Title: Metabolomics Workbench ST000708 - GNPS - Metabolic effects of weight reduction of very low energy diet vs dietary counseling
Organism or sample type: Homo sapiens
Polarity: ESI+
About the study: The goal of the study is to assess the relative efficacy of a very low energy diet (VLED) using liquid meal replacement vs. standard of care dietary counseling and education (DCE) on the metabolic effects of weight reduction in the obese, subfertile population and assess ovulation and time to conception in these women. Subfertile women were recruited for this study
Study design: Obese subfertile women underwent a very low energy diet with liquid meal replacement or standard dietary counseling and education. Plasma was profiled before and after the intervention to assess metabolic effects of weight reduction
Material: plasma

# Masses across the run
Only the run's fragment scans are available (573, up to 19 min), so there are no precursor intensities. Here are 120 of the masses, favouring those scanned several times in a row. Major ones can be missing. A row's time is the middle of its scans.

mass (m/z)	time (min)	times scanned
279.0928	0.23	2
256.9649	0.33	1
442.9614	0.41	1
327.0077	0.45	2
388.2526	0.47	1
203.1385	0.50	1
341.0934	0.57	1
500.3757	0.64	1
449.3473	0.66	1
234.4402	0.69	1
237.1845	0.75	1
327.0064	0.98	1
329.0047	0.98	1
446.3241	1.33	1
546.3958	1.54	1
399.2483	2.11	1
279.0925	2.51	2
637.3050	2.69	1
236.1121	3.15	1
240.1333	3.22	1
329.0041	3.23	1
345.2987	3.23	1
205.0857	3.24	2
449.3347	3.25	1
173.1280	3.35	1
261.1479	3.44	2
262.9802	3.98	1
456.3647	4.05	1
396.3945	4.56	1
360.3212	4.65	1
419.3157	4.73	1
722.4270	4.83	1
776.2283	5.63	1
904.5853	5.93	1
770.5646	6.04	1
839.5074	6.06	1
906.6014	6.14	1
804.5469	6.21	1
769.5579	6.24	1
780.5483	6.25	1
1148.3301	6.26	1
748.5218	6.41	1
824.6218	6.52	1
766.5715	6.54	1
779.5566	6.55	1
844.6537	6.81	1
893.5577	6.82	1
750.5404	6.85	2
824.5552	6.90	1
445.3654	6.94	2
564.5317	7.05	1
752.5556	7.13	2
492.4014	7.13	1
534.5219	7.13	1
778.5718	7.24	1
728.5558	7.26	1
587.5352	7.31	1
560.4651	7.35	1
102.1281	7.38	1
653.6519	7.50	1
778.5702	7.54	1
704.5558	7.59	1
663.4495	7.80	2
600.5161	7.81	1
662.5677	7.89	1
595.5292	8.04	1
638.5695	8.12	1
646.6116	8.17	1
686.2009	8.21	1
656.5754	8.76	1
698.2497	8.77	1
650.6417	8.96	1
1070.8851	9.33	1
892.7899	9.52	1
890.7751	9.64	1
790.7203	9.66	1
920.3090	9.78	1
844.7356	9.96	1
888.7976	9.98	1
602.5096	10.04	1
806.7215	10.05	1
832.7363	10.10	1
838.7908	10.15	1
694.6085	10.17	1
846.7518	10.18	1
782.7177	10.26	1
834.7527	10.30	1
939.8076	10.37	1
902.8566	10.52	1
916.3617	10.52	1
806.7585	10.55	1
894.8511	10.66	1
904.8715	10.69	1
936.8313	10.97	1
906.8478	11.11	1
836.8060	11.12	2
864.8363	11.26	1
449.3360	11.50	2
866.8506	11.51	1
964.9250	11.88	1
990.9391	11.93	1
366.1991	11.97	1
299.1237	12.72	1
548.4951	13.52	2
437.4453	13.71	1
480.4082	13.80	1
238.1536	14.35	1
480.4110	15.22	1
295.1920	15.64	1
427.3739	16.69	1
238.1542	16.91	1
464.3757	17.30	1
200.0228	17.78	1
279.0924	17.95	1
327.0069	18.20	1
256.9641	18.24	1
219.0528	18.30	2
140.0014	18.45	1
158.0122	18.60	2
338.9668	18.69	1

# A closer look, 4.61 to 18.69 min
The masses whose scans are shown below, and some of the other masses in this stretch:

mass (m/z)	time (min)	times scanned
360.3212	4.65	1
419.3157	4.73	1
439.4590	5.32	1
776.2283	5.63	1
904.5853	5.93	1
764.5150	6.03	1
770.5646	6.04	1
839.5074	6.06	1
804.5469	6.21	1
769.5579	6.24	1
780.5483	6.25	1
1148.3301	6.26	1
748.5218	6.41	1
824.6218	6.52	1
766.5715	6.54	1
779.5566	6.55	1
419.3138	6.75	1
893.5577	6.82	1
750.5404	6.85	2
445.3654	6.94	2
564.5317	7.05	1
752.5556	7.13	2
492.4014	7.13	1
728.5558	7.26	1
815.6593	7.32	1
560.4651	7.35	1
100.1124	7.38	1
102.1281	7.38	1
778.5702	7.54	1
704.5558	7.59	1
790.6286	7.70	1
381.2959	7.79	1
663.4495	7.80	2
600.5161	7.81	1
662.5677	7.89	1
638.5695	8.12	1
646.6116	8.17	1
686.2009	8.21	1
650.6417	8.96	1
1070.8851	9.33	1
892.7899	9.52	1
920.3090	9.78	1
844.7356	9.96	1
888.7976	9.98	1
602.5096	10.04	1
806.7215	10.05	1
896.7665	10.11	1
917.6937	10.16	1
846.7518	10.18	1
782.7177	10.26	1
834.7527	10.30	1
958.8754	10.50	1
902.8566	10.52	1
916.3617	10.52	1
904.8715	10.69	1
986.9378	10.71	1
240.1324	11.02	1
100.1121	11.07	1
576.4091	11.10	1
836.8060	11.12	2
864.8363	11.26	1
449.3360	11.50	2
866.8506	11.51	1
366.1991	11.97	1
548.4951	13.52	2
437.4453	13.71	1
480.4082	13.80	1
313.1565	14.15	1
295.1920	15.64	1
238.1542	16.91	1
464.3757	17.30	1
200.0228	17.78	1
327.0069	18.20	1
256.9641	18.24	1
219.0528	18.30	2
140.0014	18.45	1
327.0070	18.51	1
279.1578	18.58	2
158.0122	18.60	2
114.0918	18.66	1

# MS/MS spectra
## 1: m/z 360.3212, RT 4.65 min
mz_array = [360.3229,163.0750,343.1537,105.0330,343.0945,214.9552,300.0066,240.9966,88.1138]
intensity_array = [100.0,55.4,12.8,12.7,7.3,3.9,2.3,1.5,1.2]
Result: Ranked ion formulas (unconfirmed): C19H42N3O3+, score 0.12.

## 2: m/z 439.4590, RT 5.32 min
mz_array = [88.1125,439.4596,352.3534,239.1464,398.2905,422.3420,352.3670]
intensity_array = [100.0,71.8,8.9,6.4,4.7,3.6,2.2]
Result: Ion formula probably C28H59N2O+. This scan alone may not settle the call. Estimated probability 0.68.
Possible structures for C28H58N2O [M+H]+ (probability):
- N-[2-(diethylamino)ethyl]docosanamide, CCCCCCCCCCCCCCCCCCCCCC(=O)NCCN(CC)CC (0.10)
- not listed (0.90)
Fragment ions:
- 88.1125: C5H14N+
- 439.4596: precursor

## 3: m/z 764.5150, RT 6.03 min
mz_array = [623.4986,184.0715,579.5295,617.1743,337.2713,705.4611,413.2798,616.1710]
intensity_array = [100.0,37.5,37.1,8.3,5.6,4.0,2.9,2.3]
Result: Ion formula C43H75NO8P+; adduct and structure open.

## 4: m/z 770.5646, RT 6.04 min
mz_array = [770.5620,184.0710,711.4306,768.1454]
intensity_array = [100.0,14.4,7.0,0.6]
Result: Ion formula probably C43H81NO8P+. Estimated probability 0.82. Class: Glycerophospholipids.
Fragment ions:
- 770.5620: precursor

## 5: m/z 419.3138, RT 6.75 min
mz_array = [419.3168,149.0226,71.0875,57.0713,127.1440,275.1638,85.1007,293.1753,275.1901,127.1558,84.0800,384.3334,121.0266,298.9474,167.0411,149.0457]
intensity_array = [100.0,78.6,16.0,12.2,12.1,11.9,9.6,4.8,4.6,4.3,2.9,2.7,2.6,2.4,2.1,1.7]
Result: Ion formula probably C26H43O4+. Another ion of the same compound would help confirm this. Estimated probability 0.88.
Fragment ions:
- 85.1007: C6H13+
- 149.0226: C8H5O3+
- 275.1638: C17H23O3+
- 293.1753: C17H25O4+
- 419.3168: precursor

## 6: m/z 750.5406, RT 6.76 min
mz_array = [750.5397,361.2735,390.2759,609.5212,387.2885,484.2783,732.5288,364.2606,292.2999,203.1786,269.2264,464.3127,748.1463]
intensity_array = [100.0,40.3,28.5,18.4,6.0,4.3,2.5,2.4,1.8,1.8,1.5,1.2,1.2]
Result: C43H77NO7P+; most likely C43H76NO7P as [M+H]+. No structure assigned. Estimated probability 0.99.
Fragment ions:
- 203.1786: C15H23+
- 292.2999: C20H38N+
- 361.2735: C23H37O3+
- 387.2885: C25H39O3+
- 484.2783: C25H43NO6P+
- 609.5212: C41H69O3+
- 732.5288: C43H75NO6P+
- 750.5397: precursor

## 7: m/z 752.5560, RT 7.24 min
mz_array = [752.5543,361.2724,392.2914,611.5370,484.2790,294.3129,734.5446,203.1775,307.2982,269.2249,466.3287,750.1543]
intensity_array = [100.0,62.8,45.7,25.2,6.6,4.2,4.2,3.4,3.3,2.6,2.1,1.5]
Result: Lipid PE O-38:5 (C43H78NO7P, [M+H]+); chains and positions are not fixed. Estimated probability 0.99.
Fragment ions:
- 203.1775: C15H23+
- 269.2249: C20H29+
- 294.3129: C20H40N+
- 307.2982: C21H39O+
- 361.2724: C23H37O3+
- 484.2790: C25H43NO6P+
- 611.5370: C41H71O3+
- 734.5446: C43H77NO6P+
- 752.5543: precursor

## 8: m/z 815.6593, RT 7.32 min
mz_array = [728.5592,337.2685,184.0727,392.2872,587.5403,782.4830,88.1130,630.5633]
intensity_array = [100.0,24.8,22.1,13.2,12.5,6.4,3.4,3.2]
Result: C46H92N2O7P+; most likely C46H88NO7P as [M+NH4]+. No structure assigned. Estimated probability 0.85. Class: Glycerophospholipids.
Fragment ions:
- 184.0727: C5H15NO4P+
- 587.5403: C39H71O3+
- 728.5592: C41H79NO7P+

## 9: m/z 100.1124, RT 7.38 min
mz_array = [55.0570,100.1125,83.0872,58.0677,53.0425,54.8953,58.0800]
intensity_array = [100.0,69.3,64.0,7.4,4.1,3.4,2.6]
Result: Ion formula C6H14N+; adduct and structure open.

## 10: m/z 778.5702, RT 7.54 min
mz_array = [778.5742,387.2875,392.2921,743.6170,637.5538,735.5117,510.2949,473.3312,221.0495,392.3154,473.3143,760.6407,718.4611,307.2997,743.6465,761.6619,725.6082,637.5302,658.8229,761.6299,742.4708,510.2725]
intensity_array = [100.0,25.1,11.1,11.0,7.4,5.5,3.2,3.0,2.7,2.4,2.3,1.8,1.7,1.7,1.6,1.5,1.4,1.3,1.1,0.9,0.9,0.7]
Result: C45H81NO7P+; most likely C45H80NO7P as [M+H]+. No structure assigned. Estimated probability 1.00. Class: Glycerophospholipids.
Fragment ions:
- 307.2997: C21H39O+
- 387.2875: C25H39O3+
- 392.3154: C24H42NO3+
- 473.3143: C29H46O3P+
- 510.2949: C27H45NO6P+
- 637.5302: C39H74O4P+
- 637.5538: C43H73O3+
- 735.5117: C42H74NO7P+•
- 778.5742: precursor

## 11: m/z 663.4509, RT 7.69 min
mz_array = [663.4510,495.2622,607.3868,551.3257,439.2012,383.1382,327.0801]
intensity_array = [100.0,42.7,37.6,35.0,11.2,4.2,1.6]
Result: Level 2: Tris(2,4-di-tert-butylphenyl)phosphate | C42H63O4P | [M+H]+ | CC(C)(C)c1ccc(OP(=O)(Oc2ccc(C(C)(C)C)cc2C(C)(C)C)Oc2ccc(C(C)(C)C)cc2C(C)(C)C)c(C(C)(C)C)c1. Compound class: Organic acids and derivatives > Organic phosphoric acids and derivatives.
Fragment ions:
- 383.1382: C22H24O4P+
- 439.2012: C26H32O4P+
- 495.2622: C30H40O4P+
- 551.3257: C34H48O4P+
- 607.3868: C38H56O4P+
- 663.4510: precursor

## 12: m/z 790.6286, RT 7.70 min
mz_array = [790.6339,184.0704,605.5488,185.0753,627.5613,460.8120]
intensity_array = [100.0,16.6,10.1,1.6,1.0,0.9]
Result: Ion formula C44H89NO8P+; adduct and structure open. This scan alone may not settle the call.

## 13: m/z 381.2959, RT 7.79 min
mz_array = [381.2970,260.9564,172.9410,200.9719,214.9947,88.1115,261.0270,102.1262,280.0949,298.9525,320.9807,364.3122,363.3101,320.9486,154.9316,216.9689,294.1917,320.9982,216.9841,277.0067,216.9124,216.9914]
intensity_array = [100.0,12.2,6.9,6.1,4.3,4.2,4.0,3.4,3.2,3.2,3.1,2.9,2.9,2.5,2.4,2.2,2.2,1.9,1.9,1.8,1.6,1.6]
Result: Low-mass fragments fit 102.1262 C6H16N+, 88.1115 C5H14N+.

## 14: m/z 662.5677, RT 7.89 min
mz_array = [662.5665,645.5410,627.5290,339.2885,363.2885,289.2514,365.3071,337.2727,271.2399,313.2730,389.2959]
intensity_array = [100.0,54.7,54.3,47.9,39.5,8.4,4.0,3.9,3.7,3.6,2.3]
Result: DG 18:1_20:3, C41H72O5, [M+NH4]+; diacylglycerol by its class-specific fragments.
Fragment ions:
- 271.2399: C20H31+
- 289.2514: C20H33O+
- 313.2730: C19H37O3+
- 337.2727: C21H37O3+
- 339.2885: C21H39O3+
- 363.2885: C23H39O3+
- 627.5290: C41H71O4+
- 645.5410: C41H73O5+
- 662.5665: precursor

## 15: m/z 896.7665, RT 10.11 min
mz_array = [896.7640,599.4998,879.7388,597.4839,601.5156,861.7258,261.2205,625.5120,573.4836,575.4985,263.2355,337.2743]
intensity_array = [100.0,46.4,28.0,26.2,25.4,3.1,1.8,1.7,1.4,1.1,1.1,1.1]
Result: triacylglycerol; TG 54:6; C57H98O6; [M+NH4]+.
Fragment ions:
- 597.4839: C39H65O4+
- 599.4998: C39H67O4+
- 601.5156: C39H69O4+
- 861.7258: C57H97O5+
- 879.7388: C57H99O6+
- 896.7640: precursor

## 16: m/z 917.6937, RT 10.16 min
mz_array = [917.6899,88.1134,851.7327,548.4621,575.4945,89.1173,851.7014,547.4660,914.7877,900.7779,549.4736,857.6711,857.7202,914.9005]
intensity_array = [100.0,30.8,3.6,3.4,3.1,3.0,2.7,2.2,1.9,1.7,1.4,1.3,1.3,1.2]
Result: Elutes with scan 15, and together they fit one molecule, C57H98O6, as [M+NH4]+ there and [M+K]+ here. So this ion is probably C57H98KO6+.

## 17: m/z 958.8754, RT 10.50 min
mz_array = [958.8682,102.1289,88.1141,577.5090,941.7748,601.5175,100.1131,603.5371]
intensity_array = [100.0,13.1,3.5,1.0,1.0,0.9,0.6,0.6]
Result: Ion formula probably C61H116NO6+. This scan alone may not settle the call.

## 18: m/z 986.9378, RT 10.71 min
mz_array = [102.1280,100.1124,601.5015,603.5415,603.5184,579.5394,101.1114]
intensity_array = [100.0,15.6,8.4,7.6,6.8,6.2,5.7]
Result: Low-mass fragments fit 102.1280 C6H16N+, 100.1124 C6H14N+.

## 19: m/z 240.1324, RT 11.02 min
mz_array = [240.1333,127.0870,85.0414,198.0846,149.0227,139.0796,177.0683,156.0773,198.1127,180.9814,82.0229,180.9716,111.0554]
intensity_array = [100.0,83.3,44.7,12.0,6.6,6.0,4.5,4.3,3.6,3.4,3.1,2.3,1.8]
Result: Losses from the precursor: C3H6 to 198.0846. Low-mass fragments fit 127.0870 C6H11N2O+.

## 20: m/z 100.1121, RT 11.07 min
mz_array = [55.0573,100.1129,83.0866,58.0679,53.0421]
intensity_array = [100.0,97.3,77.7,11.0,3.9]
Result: Ion formula C6H14N+; adduct and structure open.

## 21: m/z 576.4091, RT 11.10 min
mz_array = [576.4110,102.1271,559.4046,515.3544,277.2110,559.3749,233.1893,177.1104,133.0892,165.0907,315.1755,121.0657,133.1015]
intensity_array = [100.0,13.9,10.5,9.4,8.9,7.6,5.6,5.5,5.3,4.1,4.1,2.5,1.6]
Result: Ion formula probably C30H58NO9+. This spectrum alone may not be enough to confirm it. Estimated probability 0.76.
Fragment ions:
- 133.1015: C10H13+
- 165.0907: C10H13O2+
- 177.1104: C8H17O4+
- 233.1893: C16H25O+
- 515.3544: C28H51O8+
- 576.4110: precursor

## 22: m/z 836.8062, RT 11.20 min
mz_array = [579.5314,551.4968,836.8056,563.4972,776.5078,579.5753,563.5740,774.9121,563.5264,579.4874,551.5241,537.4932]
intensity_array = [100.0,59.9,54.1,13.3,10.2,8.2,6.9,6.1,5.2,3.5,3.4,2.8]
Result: Ion formula probably C53H106NO5+.
Fragment ions:
- 563.5740: C38H75O2+
- 579.5314: C37H71O4+
- 836.8056: precursor

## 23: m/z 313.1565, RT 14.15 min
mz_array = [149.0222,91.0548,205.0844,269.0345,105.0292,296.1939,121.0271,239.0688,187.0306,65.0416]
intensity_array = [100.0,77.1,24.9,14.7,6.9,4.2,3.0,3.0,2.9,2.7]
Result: Ranked ion formulas (unconfirmed): C15H25N2O3S+, score 0.65; C16H26O4P+, score 0.15. Top candidate: [M+H]+ of C15H24N2O3S. If C15H25N2O3S+: assigned product ions: 205.0844 C12H13O3+, 149.0222 C8H5O3+, 105.0292 C2H5N2O3+, 91.0548 C7H7+.

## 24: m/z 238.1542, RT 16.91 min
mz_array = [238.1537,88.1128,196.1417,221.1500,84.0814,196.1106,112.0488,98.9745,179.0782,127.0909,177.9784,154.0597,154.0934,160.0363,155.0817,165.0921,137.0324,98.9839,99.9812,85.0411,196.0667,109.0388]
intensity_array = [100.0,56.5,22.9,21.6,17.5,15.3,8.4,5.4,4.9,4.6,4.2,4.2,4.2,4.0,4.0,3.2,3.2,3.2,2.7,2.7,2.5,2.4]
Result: Low-mass fragments fit 154.0597 C6H8N3O2+, 84.0814 C5H10N+. Possible markers: 84.0814 (lysine or pipecolate immonium).

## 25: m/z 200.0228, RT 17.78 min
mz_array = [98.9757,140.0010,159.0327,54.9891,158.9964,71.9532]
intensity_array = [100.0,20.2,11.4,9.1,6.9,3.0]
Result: Probably not a sample metabolite as such: calcium adduct ion, CaC6H10NO4+. Estimated probability 0.80.

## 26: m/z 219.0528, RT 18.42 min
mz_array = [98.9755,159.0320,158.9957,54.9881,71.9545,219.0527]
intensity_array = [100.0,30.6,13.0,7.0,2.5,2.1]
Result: Reads as metal adduct ion. Estimated probability 0.60.

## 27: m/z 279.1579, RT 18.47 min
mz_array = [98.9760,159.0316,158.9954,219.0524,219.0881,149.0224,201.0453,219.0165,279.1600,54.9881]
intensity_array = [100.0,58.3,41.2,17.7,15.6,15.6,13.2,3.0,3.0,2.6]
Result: Probably not a sample metabolite as such: calcium adduct ion, CaC10H27N2O4+. Estimated probability 0.73.

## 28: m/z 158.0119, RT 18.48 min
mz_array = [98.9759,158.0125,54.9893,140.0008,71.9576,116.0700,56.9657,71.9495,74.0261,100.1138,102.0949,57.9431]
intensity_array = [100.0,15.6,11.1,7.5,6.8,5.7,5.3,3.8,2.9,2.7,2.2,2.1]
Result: Reads as inorganic or metal-containing ion. Estimated probability 0.80.

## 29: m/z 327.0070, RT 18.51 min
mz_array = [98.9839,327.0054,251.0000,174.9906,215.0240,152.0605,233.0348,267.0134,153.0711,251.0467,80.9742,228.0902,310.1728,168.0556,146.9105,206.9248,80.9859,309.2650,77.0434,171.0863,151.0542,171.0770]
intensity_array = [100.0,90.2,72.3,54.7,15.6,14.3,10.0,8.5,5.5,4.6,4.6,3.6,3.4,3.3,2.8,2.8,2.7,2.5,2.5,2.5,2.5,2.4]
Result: C9H19Cl3O4P+; most likely C9H18Cl3O4P as [M+H]+. No structure assigned.

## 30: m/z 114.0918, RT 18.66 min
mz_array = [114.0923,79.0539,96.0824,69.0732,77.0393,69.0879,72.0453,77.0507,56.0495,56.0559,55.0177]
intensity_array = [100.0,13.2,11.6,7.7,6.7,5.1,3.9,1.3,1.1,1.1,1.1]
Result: Ion formula C6H12NO+; adduct and structure open. This scan alone may not settle the call.

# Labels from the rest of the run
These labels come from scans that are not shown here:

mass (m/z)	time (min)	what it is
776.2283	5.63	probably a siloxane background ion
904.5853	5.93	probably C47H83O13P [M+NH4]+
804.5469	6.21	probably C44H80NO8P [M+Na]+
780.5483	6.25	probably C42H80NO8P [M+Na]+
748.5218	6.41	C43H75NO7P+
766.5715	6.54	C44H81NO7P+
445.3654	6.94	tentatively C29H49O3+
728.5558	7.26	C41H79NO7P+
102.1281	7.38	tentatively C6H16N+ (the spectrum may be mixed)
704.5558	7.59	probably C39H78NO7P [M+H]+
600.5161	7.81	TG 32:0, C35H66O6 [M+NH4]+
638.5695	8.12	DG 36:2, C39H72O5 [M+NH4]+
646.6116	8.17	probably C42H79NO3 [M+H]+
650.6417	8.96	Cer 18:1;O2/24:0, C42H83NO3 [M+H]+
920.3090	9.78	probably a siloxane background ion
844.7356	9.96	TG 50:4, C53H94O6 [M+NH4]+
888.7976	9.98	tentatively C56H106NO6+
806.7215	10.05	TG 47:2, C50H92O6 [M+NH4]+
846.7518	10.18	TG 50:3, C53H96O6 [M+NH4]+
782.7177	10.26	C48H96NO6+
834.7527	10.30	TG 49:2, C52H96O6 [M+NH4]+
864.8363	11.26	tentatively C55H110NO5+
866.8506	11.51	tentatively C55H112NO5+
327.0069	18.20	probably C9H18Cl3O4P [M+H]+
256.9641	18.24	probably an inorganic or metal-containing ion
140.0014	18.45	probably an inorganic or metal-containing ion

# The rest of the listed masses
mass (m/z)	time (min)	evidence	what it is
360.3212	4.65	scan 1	no label
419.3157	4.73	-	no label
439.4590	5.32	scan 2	tentatively C28H59N2O+
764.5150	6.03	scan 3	probably C43H75NO8P+
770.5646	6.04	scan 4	tentatively C43H81NO8P+
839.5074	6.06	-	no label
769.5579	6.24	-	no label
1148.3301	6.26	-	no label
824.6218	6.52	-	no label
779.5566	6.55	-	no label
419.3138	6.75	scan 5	tentatively C26H43O4+
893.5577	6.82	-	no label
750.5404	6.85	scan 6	probably C43H76NO7P [M+H]+
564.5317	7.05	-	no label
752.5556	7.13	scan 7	PE O-38:5, C43H78NO7P [M+H]+
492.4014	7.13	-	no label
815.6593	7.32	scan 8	probably C46H88NO7P [M+NH4]+
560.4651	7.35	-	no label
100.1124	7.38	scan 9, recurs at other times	probably C6H14N+ (perhaps background, or a peak's tail)
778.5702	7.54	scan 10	probably C45H80NO7P [M+H]+
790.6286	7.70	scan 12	probably C44H89NO8P+
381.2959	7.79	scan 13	no label
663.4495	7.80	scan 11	putatively Tris(2,4-di-tert-butylphenyl)phosphate, C42H63O4P [M+H]+, usually a lab contaminant
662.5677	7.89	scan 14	DG 18:1_20:3, C41H72O5 [M+NH4]+
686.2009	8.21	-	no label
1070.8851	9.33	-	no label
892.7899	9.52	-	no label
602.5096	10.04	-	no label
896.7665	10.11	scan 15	TG 54:6, C57H98O6 [M+NH4]+
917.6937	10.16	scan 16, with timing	probably [M+K]+ of the molecule that gives 896.7665 (TG 54:6)
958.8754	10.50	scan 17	tentatively C61H116NO6+
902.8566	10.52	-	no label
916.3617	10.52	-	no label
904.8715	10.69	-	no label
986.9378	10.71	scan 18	no label
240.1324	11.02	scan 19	no label
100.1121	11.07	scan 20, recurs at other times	probably C6H14N+ (perhaps background, or a peak's tail)
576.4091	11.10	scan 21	tentatively C30H58NO9+
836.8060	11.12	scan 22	tentatively C53H106NO5+
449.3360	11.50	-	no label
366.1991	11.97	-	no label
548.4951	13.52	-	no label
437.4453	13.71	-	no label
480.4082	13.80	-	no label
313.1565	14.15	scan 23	no label
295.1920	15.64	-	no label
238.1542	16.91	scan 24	no label
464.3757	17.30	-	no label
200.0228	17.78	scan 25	probably a calcium adduct ion
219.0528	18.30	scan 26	probably a metal adduct ion
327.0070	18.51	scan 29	probably C9H18Cl3O4P [M+H]+
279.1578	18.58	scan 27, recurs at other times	probably a calcium adduct ion (perhaps background, or a peak's tail)
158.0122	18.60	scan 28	probably an inorganic or metal-containing ion
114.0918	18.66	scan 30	probably C6H12NO+

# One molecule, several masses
- At 10.11 min, 2 masses probably come from one molecule, TG 54:6 (C57H98O6): 896.7665 [M+NH4]+ and 917.6937 [M+K]+.